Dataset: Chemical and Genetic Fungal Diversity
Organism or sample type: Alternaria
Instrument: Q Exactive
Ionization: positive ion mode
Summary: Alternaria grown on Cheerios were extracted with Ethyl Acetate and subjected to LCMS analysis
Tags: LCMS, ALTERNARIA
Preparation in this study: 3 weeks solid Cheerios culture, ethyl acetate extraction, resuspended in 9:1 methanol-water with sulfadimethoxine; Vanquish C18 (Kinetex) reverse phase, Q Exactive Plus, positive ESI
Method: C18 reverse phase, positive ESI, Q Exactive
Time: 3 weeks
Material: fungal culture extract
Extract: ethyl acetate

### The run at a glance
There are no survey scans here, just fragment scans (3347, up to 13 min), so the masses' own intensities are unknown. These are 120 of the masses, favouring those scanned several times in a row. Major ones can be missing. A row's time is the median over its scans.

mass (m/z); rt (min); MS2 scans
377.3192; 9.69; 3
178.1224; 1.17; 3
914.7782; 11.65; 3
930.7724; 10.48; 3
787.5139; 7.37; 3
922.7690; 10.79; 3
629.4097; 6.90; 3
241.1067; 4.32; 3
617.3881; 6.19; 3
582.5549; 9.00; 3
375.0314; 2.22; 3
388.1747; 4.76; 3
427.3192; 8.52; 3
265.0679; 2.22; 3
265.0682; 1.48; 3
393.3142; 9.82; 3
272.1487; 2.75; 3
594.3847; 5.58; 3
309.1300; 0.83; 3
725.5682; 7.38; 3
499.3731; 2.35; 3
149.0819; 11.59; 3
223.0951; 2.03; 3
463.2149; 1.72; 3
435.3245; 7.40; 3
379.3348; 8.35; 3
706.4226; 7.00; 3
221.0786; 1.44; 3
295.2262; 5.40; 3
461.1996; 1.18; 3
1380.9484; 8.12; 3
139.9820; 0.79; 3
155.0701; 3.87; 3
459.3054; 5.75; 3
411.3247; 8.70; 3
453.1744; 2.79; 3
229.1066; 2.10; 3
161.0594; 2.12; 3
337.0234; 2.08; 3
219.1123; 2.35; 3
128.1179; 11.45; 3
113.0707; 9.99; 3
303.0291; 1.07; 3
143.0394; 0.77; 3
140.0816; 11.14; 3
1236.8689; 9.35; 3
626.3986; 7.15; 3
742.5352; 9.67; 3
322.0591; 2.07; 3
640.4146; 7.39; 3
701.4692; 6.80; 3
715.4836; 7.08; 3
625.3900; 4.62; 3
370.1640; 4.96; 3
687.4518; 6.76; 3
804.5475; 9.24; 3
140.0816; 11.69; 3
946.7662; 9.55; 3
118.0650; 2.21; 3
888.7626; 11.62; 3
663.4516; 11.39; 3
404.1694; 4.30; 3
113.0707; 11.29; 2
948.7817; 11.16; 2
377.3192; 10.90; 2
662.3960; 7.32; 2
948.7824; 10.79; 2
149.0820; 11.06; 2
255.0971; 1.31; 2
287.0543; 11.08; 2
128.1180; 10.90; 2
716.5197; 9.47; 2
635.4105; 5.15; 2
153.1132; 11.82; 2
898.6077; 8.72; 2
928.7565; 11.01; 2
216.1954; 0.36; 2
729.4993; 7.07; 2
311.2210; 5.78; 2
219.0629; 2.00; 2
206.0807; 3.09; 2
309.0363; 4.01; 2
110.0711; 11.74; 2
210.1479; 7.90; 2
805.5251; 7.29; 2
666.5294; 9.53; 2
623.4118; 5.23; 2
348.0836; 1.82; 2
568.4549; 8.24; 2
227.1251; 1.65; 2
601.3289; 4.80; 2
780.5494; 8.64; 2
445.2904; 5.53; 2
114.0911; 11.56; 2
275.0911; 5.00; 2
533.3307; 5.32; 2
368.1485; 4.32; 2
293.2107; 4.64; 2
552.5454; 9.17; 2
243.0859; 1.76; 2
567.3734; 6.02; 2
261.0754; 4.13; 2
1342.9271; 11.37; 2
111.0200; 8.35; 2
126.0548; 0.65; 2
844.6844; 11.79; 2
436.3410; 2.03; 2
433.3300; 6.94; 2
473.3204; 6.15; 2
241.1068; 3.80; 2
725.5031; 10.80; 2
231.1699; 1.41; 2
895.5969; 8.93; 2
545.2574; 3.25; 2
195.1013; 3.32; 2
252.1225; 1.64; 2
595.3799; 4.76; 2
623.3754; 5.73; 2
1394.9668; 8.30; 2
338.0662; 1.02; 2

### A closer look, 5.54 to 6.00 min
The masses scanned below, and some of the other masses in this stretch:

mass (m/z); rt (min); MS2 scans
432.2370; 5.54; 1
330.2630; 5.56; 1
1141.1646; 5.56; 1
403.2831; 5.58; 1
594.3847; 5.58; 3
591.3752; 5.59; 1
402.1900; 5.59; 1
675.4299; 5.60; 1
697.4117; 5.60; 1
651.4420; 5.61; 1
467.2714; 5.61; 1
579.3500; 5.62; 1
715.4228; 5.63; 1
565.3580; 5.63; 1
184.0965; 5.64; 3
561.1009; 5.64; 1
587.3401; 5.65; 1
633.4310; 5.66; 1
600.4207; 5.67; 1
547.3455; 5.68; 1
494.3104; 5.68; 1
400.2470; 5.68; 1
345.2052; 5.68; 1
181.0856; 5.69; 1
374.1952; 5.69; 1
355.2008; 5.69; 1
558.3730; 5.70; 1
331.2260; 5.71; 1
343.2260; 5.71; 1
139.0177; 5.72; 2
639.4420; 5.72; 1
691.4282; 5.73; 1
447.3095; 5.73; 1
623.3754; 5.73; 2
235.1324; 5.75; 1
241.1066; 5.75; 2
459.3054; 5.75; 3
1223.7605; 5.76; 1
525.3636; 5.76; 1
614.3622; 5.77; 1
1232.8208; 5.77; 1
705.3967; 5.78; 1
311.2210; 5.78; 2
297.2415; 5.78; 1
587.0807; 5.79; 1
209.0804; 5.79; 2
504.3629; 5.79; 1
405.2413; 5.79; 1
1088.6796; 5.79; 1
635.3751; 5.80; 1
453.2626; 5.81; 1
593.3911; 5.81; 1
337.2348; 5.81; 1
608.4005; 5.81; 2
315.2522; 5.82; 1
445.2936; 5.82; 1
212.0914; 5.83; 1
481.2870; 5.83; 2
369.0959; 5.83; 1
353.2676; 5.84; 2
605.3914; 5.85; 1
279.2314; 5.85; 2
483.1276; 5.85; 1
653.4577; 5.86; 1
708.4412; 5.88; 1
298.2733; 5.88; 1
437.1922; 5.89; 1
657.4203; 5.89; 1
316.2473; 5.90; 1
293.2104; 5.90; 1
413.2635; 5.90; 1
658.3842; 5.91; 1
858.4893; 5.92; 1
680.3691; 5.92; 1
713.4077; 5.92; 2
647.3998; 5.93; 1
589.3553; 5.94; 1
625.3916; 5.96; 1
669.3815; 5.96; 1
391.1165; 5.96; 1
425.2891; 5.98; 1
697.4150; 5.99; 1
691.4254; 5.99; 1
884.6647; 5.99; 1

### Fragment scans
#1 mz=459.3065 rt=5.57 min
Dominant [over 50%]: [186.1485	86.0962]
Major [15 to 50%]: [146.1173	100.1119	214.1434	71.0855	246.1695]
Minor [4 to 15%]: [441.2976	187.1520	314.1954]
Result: C23H43N2O7+; most likely C23H42N2O7 as [M+H]+. No structure assigned. This scan alone may not settle the call. (p = 0.79).
Assigned peaks: 71.0855 C5H11+; 86.0962 C5H12N+; 100.1119 C6H14N+; 146.1173 C7H16NO2+; 186.1485 C10H20NO2+; 214.1434 C11H20NO3+; 246.1695 C12H24NO4+; 314.1954 C16H28NO5+
Possible structures for C23H42N2O7 [M+H]+ (probability): Subenniatin B, CCC(C)C(C(=O)OC(C(=O)N(C)C(C(=O)O)C(C)C)C(C)C)N(C)C(=O)C(O)C(C)C: 0.22; other: 0.78

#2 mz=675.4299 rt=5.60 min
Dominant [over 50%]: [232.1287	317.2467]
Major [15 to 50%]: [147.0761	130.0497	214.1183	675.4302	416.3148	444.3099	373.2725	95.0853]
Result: Tentative composition C36H59N4O8+. (p = 0.59). Class: Peptidomimetics.
Assigned peaks: 95.0853 C7H11+; 130.0497 C5H8NO3+; 147.0761 C5H11N2O3+; 214.1183 C9H16N3O3+; 232.1287 C9H18N3O4+; 317.2467 C21H33O2+; 373.2725 C24H37O3+; 416.3148 C26H42NO3+; 444.3099 C27H42NO4+; 675.4302 precursor

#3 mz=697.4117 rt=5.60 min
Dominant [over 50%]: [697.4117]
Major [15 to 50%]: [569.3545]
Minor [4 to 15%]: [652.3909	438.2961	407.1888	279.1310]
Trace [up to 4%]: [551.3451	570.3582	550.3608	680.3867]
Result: Tentative formulas, best first: C36H58N4NaO8+, score 0.11. Precursor loses NH3 to 680.3867, CH3NO to 652.3909.

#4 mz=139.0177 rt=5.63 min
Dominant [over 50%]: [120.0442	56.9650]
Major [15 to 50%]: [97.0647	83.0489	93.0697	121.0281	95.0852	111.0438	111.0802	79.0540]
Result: Likely calcium adduct ion: CaC4H7N2O+. This scan alone may not settle the call. (p = 0.77)

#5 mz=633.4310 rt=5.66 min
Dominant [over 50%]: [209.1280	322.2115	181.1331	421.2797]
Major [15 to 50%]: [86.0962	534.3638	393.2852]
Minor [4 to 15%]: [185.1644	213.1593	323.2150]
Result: Tentative composition C33H57N6O6+. This ion alone may not settle the call. (p = 0.77).
Assigned peaks: 86.0962 C5H12N+; 181.1331 C10H17N2O+; 185.1644 C10H21N2O+; 209.1280 C11H17N2O2+; 213.1593 C11H21N2O2+; 322.2115 C17H28N3O3+; 393.2852 C21H37N4O3+; 421.2797 C22H37N4O4+; 534.3638 C28H48N5O5+ (loss of C5H9NO)

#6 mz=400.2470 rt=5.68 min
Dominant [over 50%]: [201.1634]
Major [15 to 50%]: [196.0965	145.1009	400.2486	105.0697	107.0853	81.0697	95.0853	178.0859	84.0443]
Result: Tentative: Altersetin (C24H33NO4, [M+H]+), C12CCC(C)CC1C=CC(C=CC=CC)C2(C)C(O)=C1C(=O)C(C(C)O)N=C1O, or a close isomer. Could also be CC=CC=CC1C=CC2CC(C)CCC2C1(C)C(=O)c1c(O)[nH]c(C(C)O)c1O. Class: Pyrrolines.
Assigned peaks: 81.0697 C6H9+; 84.0443 C4H6NO+; 95.0853 C7H11+; 105.0697 C8H9+; 107.0853 C8H11+; 145.1009 C11H13+; 178.0859 C10H12NO2+; 196.0965 C10H14NO3+; 201.1634 C15H21+; 400.2486 precursor

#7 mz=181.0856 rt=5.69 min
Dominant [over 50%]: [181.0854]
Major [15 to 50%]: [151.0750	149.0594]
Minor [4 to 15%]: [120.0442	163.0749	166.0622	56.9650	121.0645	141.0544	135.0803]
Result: C10H13O3+; most likely C10H12O3 as [M+H]+. No structure assigned. (p = 0.72).
Assigned peaks: 121.0645 C8H9O+ (loss of C2H4O2); 135.0803 C9H11O+ (loss of CH2O2); 141.0544 C7H9O3+ (loss of C3H4); 149.0594 C9H9O2+ (loss of CH4O); 151.0750 C9H11O2+ (loss of CH2O); 163.0749 C10H11O2+ (loss of H2O); 166.0622 C9H10O3+•; 181.0854 precursor

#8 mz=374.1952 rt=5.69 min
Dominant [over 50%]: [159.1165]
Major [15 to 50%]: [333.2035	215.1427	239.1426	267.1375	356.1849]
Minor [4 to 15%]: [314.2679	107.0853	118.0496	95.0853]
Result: C21H28NO5+; most likely C21H27NO5 as [M+H]+. No structure assigned. (p = 0.81).
Assigned peaks: 95.0853 C7H11+; 107.0853 C8H11+; 118.0496 C4H8NO3+; 159.1165 C12H15+; 215.1427 C15H19O+; 239.1426 C17H19O+; 267.1375 C18H19O2+; 356.1849 C21H26NO4+ (loss of H2O)
Possible structures for C21H27NO5 [M+H]+ (probability): CC=C(C)C=C(C)C=CC=CC=C(C)C(=O)C12OC1C(O)(CCO)NC2=O: 0.32; other: 0.68

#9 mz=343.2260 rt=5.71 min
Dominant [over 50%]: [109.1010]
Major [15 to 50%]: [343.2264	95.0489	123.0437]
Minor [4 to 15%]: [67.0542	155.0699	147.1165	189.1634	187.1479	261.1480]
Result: The ion is C22H31O3+. (p = 1.00). Class: Prenol lipids.
Assigned peaks: 67.0542 C5H7+; 95.0489 C6H7O+; 109.1010 C8H13+; 123.0437 C7H7O2+; 147.1165 C11H15+; 155.0699 C8H11O3+; 187.1479 C14H19+; 189.1634 C14H21+; 261.1480 C16H21O3+ (loss of C6H10); 343.2264 precursor

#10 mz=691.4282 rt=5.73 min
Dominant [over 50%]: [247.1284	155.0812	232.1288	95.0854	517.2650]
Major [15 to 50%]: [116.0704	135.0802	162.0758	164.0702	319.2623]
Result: Low-mass fragments fit 162.0758 C6H12NO4+, 155.0812 C7H11N2O2+, 135.0802 C9H11O+, 116.0704 C5H10NO2+, 95.0854 C7H11+.

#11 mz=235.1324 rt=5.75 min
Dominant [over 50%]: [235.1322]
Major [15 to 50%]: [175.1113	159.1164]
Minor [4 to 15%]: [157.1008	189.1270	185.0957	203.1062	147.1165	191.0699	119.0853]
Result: The ion is C14H19O3+. (p = 1.00). Class: Pyrans.
Assigned peaks: 119.0853 C9H11+; 147.1165 C11H15+ (loss of C3H4O3); 157.1008 C12H13+ (loss of C2H6O3); 159.1164 C12H15+ (loss of C2H4O3); 175.1113 C12H15O+ (loss of C2H4O2); 185.0957 C13H13O+; 189.1270 C13H17O+ (loss of CH2O2); 191.0699 C11H11O3+ (loss of C3H8); 203.1062 C13H15O2+ (loss of CH4O); 235.1322 precursor

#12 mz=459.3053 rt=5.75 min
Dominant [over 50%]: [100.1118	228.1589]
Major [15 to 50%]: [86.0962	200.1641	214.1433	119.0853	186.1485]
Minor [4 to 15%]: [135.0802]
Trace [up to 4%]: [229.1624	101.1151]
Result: The ion is C23H43N2O7+. (p = 1.00). Class: Peptidomimetics.
Assigned peaks: 86.0962 C5H12N+; 100.1118 C6H14N+; 119.0853 C9H11+; 135.0802 C9H11O+; 186.1485 C10H20NO2+; 200.1641 C11H22NO2+; 214.1433 C11H20NO3+; 228.1589 C12H22NO3+

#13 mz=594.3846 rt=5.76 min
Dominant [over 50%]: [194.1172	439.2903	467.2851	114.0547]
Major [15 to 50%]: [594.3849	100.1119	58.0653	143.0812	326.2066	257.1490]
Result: The ion is C30H52N5O7+. (p = 1.00). Class: Peptidomimetics.
Assigned peaks: 58.0653 C3H8N+; 100.1119 C6H14N+; 114.0547 C5H8NO2+; 143.0812 C6H11N2O2+; 194.1172 C11H16NO2+; 257.1490 C12H21N2O4+; 326.2066 C16H28N3O4+; 439.2903 C22H39N4O5+; 467.2851 C23H39N4O6+; 594.3849 precursor

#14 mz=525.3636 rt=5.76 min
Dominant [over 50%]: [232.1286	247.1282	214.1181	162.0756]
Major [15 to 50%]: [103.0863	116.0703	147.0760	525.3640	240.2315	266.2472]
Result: Tentative composition C27H49N4O6+. (p = 0.89).
Assigned peaks: 103.0863 C4H11N2O+; 116.0703 C5H10NO2+; 147.0760 C5H11N2O3+; 162.0756 C6H12NO4+; 214.1181 C9H16N3O3+; 232.1286 C9H18N3O4+; 240.2315 C15H30NO+; 247.1282 C10H19N2O5+; 266.2472 C17H32NO+; 525.3640 precursor

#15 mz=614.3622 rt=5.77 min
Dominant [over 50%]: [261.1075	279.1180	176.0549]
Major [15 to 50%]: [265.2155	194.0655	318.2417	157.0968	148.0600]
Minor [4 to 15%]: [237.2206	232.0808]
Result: Low-mass fragments fit 157.0968 C7H13N2O2+.

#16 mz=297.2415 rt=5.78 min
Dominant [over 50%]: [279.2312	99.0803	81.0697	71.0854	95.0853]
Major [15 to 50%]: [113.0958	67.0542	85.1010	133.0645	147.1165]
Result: The ion is C18H33O3+. (p = 1.00).
Assigned peaks: 67.0542 C5H7+; 71.0854 C5H11+; 81.0697 C6H9+; 85.1010 C6H13+; 95.0853 C7H11+; 99.0803 C6H11O+; 113.0958 C7H13O+; 133.0645 C9H9O+; 147.1165 C11H15+; 279.2312 C18H31O2+ (loss of H2O)

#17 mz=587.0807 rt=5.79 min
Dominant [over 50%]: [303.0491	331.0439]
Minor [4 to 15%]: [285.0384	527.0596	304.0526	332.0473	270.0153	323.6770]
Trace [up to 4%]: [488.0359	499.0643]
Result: C30H19O13+; most likely C30H18O13 as [M+H]+. No structure assigned. (p = 0.91).
Assigned peaks: 285.0384 C15H9O6+; 303.0491 C15H11O7+; 331.0439 C16H11O8+; 527.0596 C28H15O11+ (loss of C2H4O2)

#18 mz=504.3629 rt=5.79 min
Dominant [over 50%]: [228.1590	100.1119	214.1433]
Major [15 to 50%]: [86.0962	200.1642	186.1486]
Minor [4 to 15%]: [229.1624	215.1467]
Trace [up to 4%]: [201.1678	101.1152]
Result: C25H50N3O7+; most likely C25H46N2O7 as [M+NH4]+. No structure assigned. (p = 0.98). Class: Peptidomimetics.
Assigned peaks: 86.0962 C5H12N+; 100.1119 C6H14N+; 186.1486 C10H20NO2+; 200.1642 C11H22NO2+; 214.1433 C11H20NO3+; 228.1590 C12H22NO3+

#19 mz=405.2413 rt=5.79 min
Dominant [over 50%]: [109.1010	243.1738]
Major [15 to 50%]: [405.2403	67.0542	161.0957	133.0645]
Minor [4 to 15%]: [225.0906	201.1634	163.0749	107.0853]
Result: Tentative composition C27H33O3+. (p = 0.63).
Assigned peaks: 67.0542 C5H7+; 107.0853 C8H11+; 109.1010 C8H13+; 133.0645 C9H9O+; 161.0957 C11H13O+; 163.0749 C10H11O2+; 201.1634 C15H21+; 225.0906 C15H13O2+; 243.1738 C17H23O+; 405.2403 precursor

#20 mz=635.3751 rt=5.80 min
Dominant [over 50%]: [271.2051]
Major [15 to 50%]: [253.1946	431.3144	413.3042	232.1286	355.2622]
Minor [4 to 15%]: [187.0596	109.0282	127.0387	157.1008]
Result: C35H55O10+; most likely C35H54O10 as [M+H]+. No structure assigned. (p = 0.96). Class: Steroids and steroid derivatives.
Assigned peaks: 109.0282 C6H5O2+; 127.0387 C6H7O3+; 157.1008 C12H13+; 187.0596 C8H11O5+; 253.1946 C19H25+; 271.2051 C19H27O+; 355.2622 C24H35O2+; 413.3042 C27H41O3+; 431.3144 C27H43O4+

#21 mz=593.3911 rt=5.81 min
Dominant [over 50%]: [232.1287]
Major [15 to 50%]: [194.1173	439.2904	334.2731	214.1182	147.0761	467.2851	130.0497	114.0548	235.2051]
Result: Tentative formulas, best first: C31H53N4O7+, score 0.29. Low-mass fragments fit 147.0761 C5H11N2O3+, 130.0497 C5H8NO3+, 114.0548 C5H8NO2+.

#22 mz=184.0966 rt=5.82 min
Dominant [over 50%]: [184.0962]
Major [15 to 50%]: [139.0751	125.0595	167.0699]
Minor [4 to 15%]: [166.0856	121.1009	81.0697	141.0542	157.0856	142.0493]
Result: C9H14NO3+; most likely C9H13NO3 as [M+H]+. No structure assigned. (p = 0.93).
Assigned peaks: 81.0697 C6H9+; 125.0595 C7H9O2+ (loss of C2H5NO); 139.0751 C8H11O2+ (loss of CH3NO); 141.0542 C7H9O3+ (loss of C2H5N); 142.0493 C6H8NO3+ (loss of C3H6); 157.0856 C8H13O3+ (loss of HCN); 166.0856 C9H12NO2+ (loss of H2O); 167.0699 C9H11O3+ (loss of NH3); 184.0962 precursor
Possible structures for C9H13NO3 [M+H]+ (probability): 3-Aipta, CC(=O)C1=C(O)C(C(C)C)NC1=O: 0.20; other: 0.80

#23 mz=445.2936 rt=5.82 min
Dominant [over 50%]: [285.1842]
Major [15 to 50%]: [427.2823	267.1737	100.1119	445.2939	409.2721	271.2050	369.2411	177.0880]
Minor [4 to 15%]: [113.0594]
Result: C27H41O5+; most likely C27H40O5 as [M+H]+. No structure assigned. (p = 0.78). Class: Steroids and steroid derivatives.
Assigned peaks: 113.0594 C6H9O2+; 267.1737 C19H23O+; 271.2050 C19H27O+; 285.1842 C19H25O2+; 369.2411 C24H33O3+ (loss of C3H8O2); 409.2721 C27H37O3+ (loss of 2 H2O); 427.2823 C27H39O4+ (loss of H2O); 445.2939 precursor

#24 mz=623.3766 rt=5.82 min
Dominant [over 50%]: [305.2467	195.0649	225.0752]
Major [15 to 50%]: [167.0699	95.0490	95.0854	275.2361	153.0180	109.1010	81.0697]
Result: Tentative composition C34H55O10+. (p = 0.57).
Assigned peaks: 81.0697 C6H9+; 95.0490 C6H7O+; 95.0854 C7H11+; 109.1010 C8H13+; 153.0180 C7H5O4+; 167.0699 C9H11O3+; 195.0649 C10H11O4+; 225.0752 C11H13O5+; 275.2361 C19H31O+; 305.2467 C20H33O2+

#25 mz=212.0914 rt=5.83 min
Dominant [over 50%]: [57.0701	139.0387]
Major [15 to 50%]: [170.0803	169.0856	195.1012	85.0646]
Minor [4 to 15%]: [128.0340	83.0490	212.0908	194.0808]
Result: The ion is C10H14NO4+. (p = 1.00).
Assigned peaks: 57.0701 C4H9+; 83.0490 C5H7O+; 85.0646 C5H9O+; 128.0340 C5H6NO3+ (loss of C5H8O); 139.0387 C7H7O3+ (loss of C3H7NO); 169.0856 C9H13O3+ (loss of HNCO); 170.0803 C8H12NO3+ (loss of C2H2O); 194.0808 C10H12NO3+ (loss of H2O); 212.0908 precursor

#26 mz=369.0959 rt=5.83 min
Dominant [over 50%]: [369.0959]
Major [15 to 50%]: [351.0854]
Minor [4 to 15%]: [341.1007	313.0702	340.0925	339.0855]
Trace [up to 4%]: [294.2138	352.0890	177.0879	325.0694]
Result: The ion is C20H17O7+. (p = 1.00). Class: Anthracenes.
Assigned peaks: 313.0702 C17H13O6+ (loss of C3H4O); 325.0694 C18H13O6+ (loss of C2H4O); 339.0855 C19H15O6+ (loss of CH2O); 340.0925 C19H16O6+•; 341.1007 C19H17O6+ (loss of CO); 351.0854 C20H15O6+ (loss of H2O); 369.0959 precursor

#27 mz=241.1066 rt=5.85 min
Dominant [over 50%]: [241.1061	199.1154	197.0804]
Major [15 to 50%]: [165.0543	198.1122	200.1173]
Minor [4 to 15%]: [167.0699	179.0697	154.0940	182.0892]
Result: C12H17O5+; most likely C12H16O5 as [M+H]+. No structure assigned.

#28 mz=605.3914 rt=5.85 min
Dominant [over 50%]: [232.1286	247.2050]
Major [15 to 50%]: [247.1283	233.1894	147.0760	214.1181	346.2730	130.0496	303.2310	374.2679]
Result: Tentative formulas, best first: C32H53N4O7+, score 0.20. Low-mass fragments fit 147.0760 C5H11N2O3+, 130.0496 C5H8NO3+.

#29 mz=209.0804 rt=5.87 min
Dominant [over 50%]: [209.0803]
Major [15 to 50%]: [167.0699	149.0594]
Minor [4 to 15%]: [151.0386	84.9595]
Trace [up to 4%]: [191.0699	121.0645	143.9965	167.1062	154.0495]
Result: The ion is C11H13O4+. May be an in-source fragment. (p = 1.00).
Assigned peaks: 121.0645 C8H9O+ (loss of C3H4O3); 149.0594 C9H9O2+ (loss of C2H4O2); 151.0386 C8H7O3+ (loss of C3H6O); 167.0699 C9H11O3+ (loss of C2H2O); 191.0699 C11H11O3+ (loss of H2O); 209.0803 precursor

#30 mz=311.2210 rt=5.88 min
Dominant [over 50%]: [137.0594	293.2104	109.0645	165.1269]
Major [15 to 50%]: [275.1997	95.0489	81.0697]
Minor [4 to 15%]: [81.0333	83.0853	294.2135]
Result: The ion is C18H31O4+. (p = 1.00).
Assigned peaks: 81.0333 C5H5O+; 81.0697 C6H9+; 83.0853 C6H11+; 95.0489 C6H7O+; 109.0645 C7H9O+; 137.0594 C8H9O2+; 165.1269 C11H17O+; 275.1997 C18H27O2+ (loss of 2 H2O); 293.2104 C18H29O3+ (loss of H2O)

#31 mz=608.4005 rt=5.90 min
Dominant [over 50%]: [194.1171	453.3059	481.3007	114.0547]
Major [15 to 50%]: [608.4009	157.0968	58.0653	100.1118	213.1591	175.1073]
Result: The ion is C31H54N5O7+. (p = 1.00). Class: Peptidomimetics.
Assigned peaks: 58.0653 C3H8N+; 100.1118 C6H14N+; 114.0547 C5H8NO2+; 157.0968 C7H13N2O2+; 175.1073 C7H15N2O3+; 194.1171 C11H16NO2+; 213.1591 C11H21N2O2+; 453.3059 C23H41N4O5+; 481.3007 C24H41N4O6+; 608.4009 precursor

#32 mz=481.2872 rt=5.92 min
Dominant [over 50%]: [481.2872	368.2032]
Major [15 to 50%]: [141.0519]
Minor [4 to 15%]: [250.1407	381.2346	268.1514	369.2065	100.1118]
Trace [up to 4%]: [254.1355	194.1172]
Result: This mass peaks at the same time as that of scan 1, and together they fit one molecule, C23H42N2O7, as [M+H]+ there and [M+Na]+ here. That would make the ion C23H42N2NaO7+.
Assigned peaks: 100.1118 C6H14N+; 141.0519 C5H10NaO3+; 194.1172 C11H16NO2+; 250.1407 C12H21NNaO3+; 254.1355 C11H21NNaO4+; 268.1514 C12H23NNaO4+; 368.2032 C17H31NNaO6+; 381.2346 C18H34N2NaO5+; 481.2872 precursor

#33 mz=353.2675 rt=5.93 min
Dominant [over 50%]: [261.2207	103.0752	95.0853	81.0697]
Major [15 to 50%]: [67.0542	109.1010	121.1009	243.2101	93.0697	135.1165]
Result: Lipid MG 18:3 (C21H36O4, [M+H]+); chains and positions are not fixed. (p = 0.92).
Assigned peaks: 67.0542 C5H7+; 81.0697 C6H9+; 93.0697 C7H9+; 95.0853 C7H11+; 103.0752 C5H11O2+; 109.1010 C8H13+; 121.1009 C9H13+; 135.1165 C10H15+; 243.2101 C18H27+; 261.2207 C18H29O+ (loss of C3H8O3)

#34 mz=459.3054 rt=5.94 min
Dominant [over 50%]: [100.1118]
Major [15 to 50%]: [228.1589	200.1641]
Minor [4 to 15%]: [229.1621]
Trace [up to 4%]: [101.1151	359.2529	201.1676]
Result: C23H43N2O7+; most likely C23H42N2O7 as [M+H]+. No structure assigned. (p = 0.99). Class: Peptidomimetics.
Assigned peaks: 100.1118 C6H14N+; 200.1641 C11H22NO2+; 228.1589 C12H22NO3+
Possible structures for C23H42N2O7 [M+H]+ (probability): Subenniatin B, CCC(C)C(C(=O)OC(C(=O)N(C)C(C(=O)O)C(C)C)C(C)C)N(C)C(=O)C(O)C(C)C: 0.31; other: 0.69

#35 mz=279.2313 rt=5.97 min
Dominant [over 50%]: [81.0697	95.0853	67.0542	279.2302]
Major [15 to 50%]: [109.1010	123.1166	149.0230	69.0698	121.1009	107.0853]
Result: The ion is C18H31O2+. (p = 1.00). Class: Fatty Acyls.
Assigned peaks: 67.0542 C5H7+; 69.0698 C5H9+; 81.0697 C6H9+; 95.0853 C7H11+; 107.0853 C8H11+; 109.1010 C8H13+; 121.1009 C9H13+; 123.1166 C9H15+; 279.2302 precursor

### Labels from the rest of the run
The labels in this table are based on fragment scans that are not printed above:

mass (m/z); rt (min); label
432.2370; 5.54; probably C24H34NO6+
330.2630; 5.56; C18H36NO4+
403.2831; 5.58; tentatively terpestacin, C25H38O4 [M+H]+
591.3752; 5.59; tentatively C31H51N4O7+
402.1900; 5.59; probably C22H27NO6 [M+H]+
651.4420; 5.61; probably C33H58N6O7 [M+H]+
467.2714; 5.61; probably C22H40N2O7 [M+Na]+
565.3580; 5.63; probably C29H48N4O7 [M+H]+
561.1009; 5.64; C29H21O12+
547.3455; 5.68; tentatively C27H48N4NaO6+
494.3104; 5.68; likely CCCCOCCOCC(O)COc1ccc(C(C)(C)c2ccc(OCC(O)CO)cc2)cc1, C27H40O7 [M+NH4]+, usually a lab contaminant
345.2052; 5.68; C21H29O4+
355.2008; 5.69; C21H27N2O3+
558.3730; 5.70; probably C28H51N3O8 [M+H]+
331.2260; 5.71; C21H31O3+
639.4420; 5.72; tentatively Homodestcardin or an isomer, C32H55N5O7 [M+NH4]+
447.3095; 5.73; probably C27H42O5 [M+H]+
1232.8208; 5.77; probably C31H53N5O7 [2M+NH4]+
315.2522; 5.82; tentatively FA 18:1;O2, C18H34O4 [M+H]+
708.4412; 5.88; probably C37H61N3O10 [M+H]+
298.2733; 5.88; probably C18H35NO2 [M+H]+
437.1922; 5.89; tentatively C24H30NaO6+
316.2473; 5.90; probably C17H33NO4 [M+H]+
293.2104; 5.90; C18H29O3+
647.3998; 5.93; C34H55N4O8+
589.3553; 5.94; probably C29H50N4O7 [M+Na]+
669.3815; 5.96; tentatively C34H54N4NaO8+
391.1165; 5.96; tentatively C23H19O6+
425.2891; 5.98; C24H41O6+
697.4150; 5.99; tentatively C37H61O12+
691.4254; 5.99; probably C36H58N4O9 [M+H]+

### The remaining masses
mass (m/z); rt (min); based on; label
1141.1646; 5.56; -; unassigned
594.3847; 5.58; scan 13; C30H52N5O7+
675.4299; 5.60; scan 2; tentatively C36H59N4O8+
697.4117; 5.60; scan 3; unassigned
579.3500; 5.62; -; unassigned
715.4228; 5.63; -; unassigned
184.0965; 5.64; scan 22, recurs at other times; probably C9H13NO3 [M+H]+ (perhaps background, or a peak's tail)
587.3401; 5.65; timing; probably [M+Na]+ of the molecule that gives 565.3580 (C29H48N4O7)
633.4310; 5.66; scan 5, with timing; probably [M+H-H2O]+ of the molecule that gives 651.4420 (C33H58N6O7)
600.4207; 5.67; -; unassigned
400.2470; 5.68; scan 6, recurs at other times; tentatively Altersetin or an isomer, C24H33NO4 [M+H]+ (perhaps background, or a peak's tail)
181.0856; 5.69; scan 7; probably C10H12O3 [M+H]+
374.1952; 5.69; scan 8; probably C21H27NO5 [M+H]+
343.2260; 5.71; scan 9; C22H31O3+
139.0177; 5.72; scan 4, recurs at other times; probably a calcium adduct ion (perhaps background, or a peak's tail)
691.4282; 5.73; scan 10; unassigned
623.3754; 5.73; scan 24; tentatively C34H55O10+
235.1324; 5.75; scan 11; C14H19O3+
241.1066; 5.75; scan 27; probably C12H16O5 [M+H]+
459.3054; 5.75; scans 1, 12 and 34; probably C23H42N2O7 [M+H]+
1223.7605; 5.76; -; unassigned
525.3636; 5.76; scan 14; tentatively C27H49N4O6+
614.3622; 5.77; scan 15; unassigned
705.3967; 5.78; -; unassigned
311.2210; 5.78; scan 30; C18H31O4+
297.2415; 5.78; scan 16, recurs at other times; C18H33O3+ (perhaps background, or a peak's tail)
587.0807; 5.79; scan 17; probably C30H18O13 [M+H]+
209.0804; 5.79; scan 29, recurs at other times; C11H13O4+ (perhaps background, or a peak's tail)
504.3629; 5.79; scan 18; probably C25H46N2O7 [M+NH4]+
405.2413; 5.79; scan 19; tentatively C27H33O3+
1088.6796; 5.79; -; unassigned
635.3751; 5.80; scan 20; probably C35H54O10 [M+H]+
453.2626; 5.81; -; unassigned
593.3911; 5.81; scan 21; unassigned
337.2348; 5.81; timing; probably [M+Na]+ of the molecule that gives 315.2522 (tentatively FA 18:1;O2)
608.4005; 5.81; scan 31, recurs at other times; C31H54N5O7+ (perhaps background, or a peak's tail)
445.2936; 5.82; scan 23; probably C27H40O5 [M+H]+
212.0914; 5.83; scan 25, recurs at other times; C10H14NO4+ (perhaps background, or a peak's tail)
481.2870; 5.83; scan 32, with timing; probably [M+Na]+ of the molecule that gives 459.3054 (C23H42N2O7)
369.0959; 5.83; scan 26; C20H17O7+
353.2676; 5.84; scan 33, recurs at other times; MG 18:3, C21H36O4 [M+H]+ (perhaps background, or a peak's tail)
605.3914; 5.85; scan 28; unassigned
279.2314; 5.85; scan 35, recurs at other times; C18H31O2+ (perhaps background, or a peak's tail)
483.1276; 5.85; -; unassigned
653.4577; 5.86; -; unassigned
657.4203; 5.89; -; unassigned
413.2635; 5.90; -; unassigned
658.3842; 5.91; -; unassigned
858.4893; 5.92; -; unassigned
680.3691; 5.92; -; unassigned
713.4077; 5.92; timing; probably [M+Na]+ of the molecule that gives 691.4254 (C36H58N4O9)
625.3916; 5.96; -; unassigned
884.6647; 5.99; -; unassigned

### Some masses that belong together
- At 5.61 min, 2 masses probably come from one molecule, C33H58N6O7: 651.4420 [M+H]+ and 633.4310 [M+H-H2O]+.
- At 5.63 min, 2 masses probably come from one molecule, C29H48N4O7: 565.3580 [M+H]+ and 587.3401 [M+Na]+.
- At 5.75 min, 2 masses probably come from one molecule, C23H42N2O7: 459.3054 [M+H]+ and 481.2870 [M+Na]+.
- At 5.82 min, 2 masses probably come from one molecule, tentatively FA 18:1;O2 (C18H34O4): 315.2522 [M+H]+ and 337.2348 [M+Na]+.
- At 5.99 min, 2 masses probably come from one molecule, C36H58N4O9: 691.4254 [M+H]+ and 713.4077 [M+Na]+.